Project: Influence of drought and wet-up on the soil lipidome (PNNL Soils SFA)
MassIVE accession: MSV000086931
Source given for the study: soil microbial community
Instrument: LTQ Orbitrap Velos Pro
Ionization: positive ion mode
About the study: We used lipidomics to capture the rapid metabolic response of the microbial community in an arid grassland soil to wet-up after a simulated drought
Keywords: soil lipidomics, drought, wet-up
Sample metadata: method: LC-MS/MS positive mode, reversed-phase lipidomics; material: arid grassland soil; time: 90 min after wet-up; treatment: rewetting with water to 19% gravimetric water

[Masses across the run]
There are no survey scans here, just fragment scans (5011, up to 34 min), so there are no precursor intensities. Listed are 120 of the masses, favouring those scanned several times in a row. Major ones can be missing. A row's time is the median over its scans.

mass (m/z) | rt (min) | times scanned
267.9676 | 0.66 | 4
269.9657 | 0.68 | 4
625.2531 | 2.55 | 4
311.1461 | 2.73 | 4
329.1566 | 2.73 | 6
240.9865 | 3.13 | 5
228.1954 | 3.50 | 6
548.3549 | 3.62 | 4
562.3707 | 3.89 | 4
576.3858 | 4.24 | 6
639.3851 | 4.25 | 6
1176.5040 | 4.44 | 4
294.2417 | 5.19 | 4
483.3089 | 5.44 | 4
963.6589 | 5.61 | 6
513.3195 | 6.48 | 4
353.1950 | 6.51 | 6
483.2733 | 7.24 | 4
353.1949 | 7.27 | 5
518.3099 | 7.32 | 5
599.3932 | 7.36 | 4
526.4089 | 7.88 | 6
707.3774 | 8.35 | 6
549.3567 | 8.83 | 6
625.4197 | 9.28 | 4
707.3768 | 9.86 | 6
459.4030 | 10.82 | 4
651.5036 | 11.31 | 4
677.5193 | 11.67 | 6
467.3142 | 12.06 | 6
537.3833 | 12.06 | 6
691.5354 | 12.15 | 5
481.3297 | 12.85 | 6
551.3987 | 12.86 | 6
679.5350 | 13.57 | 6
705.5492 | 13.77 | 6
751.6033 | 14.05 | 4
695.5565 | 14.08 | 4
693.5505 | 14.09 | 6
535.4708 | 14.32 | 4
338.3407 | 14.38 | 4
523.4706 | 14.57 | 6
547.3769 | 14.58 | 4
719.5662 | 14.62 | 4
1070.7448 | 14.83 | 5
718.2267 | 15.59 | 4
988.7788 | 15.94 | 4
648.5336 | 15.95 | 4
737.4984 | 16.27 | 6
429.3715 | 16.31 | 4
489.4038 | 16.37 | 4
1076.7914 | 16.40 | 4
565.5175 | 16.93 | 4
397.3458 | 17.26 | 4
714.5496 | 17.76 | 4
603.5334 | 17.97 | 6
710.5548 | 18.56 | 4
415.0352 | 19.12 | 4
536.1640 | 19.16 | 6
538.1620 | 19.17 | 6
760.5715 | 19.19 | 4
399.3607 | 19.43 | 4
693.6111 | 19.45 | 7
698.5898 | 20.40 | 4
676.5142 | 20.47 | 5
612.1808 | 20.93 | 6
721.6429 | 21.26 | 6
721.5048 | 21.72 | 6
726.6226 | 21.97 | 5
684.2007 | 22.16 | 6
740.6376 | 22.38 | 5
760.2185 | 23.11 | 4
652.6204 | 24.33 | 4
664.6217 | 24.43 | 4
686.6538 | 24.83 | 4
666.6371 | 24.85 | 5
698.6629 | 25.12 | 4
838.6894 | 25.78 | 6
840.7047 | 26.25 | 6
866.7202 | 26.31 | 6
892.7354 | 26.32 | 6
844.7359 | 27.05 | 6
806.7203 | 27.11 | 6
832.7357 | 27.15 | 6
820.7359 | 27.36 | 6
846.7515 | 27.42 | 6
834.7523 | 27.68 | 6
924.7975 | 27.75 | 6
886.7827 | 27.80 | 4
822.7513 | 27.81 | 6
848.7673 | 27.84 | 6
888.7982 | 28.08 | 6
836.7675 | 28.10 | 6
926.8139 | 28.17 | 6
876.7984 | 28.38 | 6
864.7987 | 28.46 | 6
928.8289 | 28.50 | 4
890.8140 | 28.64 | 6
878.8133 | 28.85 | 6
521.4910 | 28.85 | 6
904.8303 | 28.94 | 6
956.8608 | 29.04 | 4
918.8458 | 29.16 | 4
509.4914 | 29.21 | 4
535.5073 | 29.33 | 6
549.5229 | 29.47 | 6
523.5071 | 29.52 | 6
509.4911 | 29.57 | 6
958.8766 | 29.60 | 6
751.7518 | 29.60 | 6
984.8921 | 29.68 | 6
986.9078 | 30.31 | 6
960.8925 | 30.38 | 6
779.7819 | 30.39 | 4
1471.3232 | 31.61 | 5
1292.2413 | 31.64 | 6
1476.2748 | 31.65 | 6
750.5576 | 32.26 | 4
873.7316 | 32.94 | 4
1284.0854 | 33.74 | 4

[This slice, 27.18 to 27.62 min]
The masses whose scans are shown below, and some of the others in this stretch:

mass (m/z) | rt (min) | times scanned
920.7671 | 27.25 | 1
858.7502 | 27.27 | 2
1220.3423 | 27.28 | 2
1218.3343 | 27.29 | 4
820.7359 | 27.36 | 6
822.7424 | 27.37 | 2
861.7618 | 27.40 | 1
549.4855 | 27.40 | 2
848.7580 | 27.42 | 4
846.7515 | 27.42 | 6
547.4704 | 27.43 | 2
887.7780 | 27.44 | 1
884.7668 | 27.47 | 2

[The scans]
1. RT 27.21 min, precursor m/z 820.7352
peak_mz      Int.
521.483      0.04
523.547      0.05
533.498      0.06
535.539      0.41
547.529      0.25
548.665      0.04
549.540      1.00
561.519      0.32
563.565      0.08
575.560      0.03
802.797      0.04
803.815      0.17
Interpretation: Ion formula probably C51H98NO6+. This scan alone may not settle the call. Some main peaks are unassigned, so the spectrum may be mixed.

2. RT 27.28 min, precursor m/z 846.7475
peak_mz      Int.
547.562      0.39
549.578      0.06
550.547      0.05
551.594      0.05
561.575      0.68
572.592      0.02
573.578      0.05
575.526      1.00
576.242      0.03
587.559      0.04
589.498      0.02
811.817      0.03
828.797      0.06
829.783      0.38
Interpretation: Ion formula probably C53H100NO6+. This scan alone may not settle the call.

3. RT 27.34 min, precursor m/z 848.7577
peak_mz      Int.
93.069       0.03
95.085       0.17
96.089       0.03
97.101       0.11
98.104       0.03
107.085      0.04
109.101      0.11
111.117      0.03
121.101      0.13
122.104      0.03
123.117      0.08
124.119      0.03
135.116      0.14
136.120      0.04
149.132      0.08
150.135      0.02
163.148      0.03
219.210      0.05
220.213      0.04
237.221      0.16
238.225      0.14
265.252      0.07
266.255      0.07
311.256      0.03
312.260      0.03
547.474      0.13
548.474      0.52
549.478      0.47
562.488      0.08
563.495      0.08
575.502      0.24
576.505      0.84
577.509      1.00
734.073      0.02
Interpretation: Composition C53H100NO6+; not identified further. What was isolated is the M+2 isotope of that ion.

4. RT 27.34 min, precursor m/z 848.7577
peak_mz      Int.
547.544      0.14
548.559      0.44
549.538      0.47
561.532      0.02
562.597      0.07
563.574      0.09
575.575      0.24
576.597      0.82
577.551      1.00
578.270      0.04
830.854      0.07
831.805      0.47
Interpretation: Ion formula probably C53H100NO6+. What was isolated is the M+2 isotope of that ion.

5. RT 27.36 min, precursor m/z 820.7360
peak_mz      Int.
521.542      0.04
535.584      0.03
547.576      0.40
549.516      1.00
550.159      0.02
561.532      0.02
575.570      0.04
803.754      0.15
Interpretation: Ion formula probably C51H98NO6+. This scan alone may not settle the call.

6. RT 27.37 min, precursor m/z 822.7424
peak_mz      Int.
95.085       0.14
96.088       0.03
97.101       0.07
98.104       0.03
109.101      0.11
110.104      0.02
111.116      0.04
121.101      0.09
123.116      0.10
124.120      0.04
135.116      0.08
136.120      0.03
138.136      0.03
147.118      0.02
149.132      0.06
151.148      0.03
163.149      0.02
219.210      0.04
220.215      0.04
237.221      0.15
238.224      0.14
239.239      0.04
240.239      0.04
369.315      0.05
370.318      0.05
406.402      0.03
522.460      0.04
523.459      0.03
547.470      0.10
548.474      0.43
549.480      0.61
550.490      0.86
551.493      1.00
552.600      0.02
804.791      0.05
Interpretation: Ion formula probably C51H98NO6+. What was isolated is the M+2 isotope of that ion.

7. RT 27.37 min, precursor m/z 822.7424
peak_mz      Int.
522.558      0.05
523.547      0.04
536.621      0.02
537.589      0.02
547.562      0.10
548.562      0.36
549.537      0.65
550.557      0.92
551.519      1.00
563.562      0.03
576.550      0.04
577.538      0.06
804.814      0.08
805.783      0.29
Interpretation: Ion formula probably C51H98NO6+. What was isolated is the M+2 isotope of that ion.

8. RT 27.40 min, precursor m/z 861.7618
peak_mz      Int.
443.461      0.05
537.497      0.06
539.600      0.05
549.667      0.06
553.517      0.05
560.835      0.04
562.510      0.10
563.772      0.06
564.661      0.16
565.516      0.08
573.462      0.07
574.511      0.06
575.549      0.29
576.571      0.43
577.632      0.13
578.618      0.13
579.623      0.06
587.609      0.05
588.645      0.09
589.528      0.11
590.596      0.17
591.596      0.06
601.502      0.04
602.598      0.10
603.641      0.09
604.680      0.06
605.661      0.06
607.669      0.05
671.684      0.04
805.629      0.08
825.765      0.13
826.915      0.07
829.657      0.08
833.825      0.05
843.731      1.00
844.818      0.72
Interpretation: Ion formula probably C53H101N2O6+. Another ion of the same compound would help confirm this.
Annotated peaks:
843.731 C53H97NO6+•
603.641 C42H83O+
589.528 C37H69N2O3+
588.645 C41H82N+
587.609 C41H79O+
576.571 C38H74NO2+
575.549 C37H71N2O2+
565.516 C36H69O4+
553.517 C35H69O4+
537.497 C33H65N2O3+
443.461 C32H59+

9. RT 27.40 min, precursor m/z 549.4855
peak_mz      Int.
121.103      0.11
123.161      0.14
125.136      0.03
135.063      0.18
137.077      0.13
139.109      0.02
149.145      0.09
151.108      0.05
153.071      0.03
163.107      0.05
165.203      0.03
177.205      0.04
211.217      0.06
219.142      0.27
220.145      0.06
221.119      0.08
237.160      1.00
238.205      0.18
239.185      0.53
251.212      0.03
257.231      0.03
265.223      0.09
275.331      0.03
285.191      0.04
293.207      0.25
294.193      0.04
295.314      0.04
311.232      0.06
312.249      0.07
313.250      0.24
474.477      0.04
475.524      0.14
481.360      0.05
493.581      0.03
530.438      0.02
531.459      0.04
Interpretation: Composition C35H65O4+; not identified further. This scan alone may not settle the call.

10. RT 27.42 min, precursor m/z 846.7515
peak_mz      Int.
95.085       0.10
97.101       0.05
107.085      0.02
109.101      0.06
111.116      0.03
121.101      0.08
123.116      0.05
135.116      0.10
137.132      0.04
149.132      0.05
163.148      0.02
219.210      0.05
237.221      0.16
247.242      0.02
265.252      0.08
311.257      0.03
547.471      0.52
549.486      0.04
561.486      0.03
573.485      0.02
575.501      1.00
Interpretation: Lipid: TG 50:3 (C53H96O6, [M+NH4]+).
Annotated peaks:
575.501 C37H67O4+
547.471 C35H63O4+
265.252 C18H33O+
237.221 C16H29O+
219.210 C16H27+
149.132 C11H17+
135.116 C10H15+
123.116 C9H15+
121.101 C9H13+
109.101 C8H13+
97.101 C7H13+
95.085 C7H11+

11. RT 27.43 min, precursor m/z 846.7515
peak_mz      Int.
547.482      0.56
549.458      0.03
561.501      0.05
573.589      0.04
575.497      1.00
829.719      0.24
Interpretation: Composition C53H100NO6+; not identified further. This scan alone may not settle the call. Some main peaks are unassigned, so the spectrum may be mixed.

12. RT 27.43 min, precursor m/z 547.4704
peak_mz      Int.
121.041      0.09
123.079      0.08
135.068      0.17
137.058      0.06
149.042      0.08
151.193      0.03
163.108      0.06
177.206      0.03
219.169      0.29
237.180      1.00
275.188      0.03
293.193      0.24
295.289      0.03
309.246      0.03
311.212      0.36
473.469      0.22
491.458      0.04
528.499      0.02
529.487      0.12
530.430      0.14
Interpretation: Ion formula probably C35H63O4+.

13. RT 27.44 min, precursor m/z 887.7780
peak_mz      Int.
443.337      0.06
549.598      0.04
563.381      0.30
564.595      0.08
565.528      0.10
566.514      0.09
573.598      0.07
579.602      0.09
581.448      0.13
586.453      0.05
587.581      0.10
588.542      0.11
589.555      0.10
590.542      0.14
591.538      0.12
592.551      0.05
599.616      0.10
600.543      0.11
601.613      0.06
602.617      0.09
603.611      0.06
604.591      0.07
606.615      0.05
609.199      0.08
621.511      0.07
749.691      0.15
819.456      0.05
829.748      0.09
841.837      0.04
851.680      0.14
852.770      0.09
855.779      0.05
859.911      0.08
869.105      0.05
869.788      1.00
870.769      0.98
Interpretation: Ion formula probably C55H103N2O6+. Another ion of the same compound would help confirm this.

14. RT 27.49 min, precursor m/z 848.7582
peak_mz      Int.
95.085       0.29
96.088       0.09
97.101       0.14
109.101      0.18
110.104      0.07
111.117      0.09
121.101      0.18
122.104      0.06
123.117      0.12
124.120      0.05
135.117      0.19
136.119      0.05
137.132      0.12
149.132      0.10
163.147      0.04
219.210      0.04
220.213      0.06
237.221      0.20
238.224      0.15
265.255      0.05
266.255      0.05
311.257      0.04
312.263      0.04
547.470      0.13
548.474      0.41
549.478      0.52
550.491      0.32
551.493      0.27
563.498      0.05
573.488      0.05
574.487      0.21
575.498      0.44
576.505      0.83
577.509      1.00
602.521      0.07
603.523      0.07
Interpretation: Ion formula probably C53H100NO6+. What was isolated is the M+2 isotope of that ion.

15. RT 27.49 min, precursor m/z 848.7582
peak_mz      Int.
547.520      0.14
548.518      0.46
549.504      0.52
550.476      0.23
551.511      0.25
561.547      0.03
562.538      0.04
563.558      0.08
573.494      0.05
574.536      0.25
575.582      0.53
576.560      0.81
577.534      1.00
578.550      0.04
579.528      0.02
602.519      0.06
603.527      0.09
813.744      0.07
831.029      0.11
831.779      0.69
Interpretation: Ion formula probably C53H100NO6+. What was isolated is the M+2 isotope of that ion.

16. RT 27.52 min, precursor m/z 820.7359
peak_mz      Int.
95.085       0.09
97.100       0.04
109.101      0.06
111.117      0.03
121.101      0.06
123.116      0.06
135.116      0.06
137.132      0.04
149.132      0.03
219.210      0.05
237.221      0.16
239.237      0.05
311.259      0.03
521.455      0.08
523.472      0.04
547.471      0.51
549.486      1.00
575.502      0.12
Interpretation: triacylglycerol; TG 48:2; C51H94O6; [M+NH4]+.
Annotated peaks:
575.502 C37H67O4+
549.486 C35H65O4+
547.471 C35H63O4+
521.455 C33H61O4+
239.237 C16H31O+
237.221 C16H29O+
219.210 C16H27+
137.132 C10H17+
135.116 C10H15+
123.116 C9H15+
121.101 C9H13+
109.101 C8H13+
97.100 C7H13+
95.085 C7H11+

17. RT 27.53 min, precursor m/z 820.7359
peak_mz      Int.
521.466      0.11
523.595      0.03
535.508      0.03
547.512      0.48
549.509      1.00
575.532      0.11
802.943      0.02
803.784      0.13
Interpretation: Ion formula probably C51H98NO6+. This scan alone may not settle the call.

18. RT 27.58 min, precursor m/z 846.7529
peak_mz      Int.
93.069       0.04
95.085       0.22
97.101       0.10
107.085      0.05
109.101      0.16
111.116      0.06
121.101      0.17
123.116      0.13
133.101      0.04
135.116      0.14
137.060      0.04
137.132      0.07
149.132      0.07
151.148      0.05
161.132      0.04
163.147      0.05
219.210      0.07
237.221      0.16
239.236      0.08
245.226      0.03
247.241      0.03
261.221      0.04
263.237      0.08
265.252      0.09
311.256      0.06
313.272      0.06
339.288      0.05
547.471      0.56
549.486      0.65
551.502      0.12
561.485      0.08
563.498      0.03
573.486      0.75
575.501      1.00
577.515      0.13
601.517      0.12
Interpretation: triacylglycerol; TG 50:3; C53H96O6; [M+NH4]+.
Annotated peaks:
601.517 C39H69O4+
577.515 C37H69O4+
575.501 C37H67O4+
573.486 C37H65O4+
561.485 C36H65O4+
551.502 C35H67O4+
549.486 C35H65O4+
547.471 C35H63O4+
339.288 C21H39O3+
313.272 C19H37O3+
311.256 C19H35O3+
265.252 C18H33O+
263.237 C18H31O+
239.236 C16H31O+
237.221 C16H29O+
219.210 C16H27+
163.147 C12H19+
151.148 C11H19+
149.132 C11H17+
137.132 C10H17+
135.116 C10H15+
123.116 C9H15+
121.101 C9H13+
111.116 C8H15+
109.101 C8H13+
107.085 C8H11+
97.101 C7H13+
95.085 C7H11+
93.069 C7H9+

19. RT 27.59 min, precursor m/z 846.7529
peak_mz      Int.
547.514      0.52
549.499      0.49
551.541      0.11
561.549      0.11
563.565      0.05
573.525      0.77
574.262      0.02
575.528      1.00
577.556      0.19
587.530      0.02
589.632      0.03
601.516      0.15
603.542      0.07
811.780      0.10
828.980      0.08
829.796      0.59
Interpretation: Ion formula probably C53H100NO6+.
Annotated peaks:
601.516 C39H69O4+
577.556 C38H73O3+
575.528 C37H69NO3+•
573.525 C38H69O3+
551.541 C39H69N+•

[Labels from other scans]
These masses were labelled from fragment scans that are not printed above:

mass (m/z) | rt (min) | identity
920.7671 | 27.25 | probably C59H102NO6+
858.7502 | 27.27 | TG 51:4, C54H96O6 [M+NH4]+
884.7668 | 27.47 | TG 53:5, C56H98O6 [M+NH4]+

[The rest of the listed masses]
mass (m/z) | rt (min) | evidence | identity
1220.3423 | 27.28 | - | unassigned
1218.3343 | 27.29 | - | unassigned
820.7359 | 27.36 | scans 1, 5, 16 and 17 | TG 48:2, C51H94O6 [M+NH4]+
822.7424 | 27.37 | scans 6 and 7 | perhaps an isotope peak of C51H98NO6+
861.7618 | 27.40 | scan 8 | tentatively C53H101N2O6+
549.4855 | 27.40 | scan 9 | probably C35H65O4+
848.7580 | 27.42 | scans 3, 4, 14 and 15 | perhaps an isotope peak of C53H100NO6+
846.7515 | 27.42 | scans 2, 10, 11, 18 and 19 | TG 50:3, C53H96O6 [M+NH4]+
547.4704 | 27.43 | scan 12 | tentatively C35H63O4+
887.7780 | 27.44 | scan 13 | tentatively C55H103N2O6+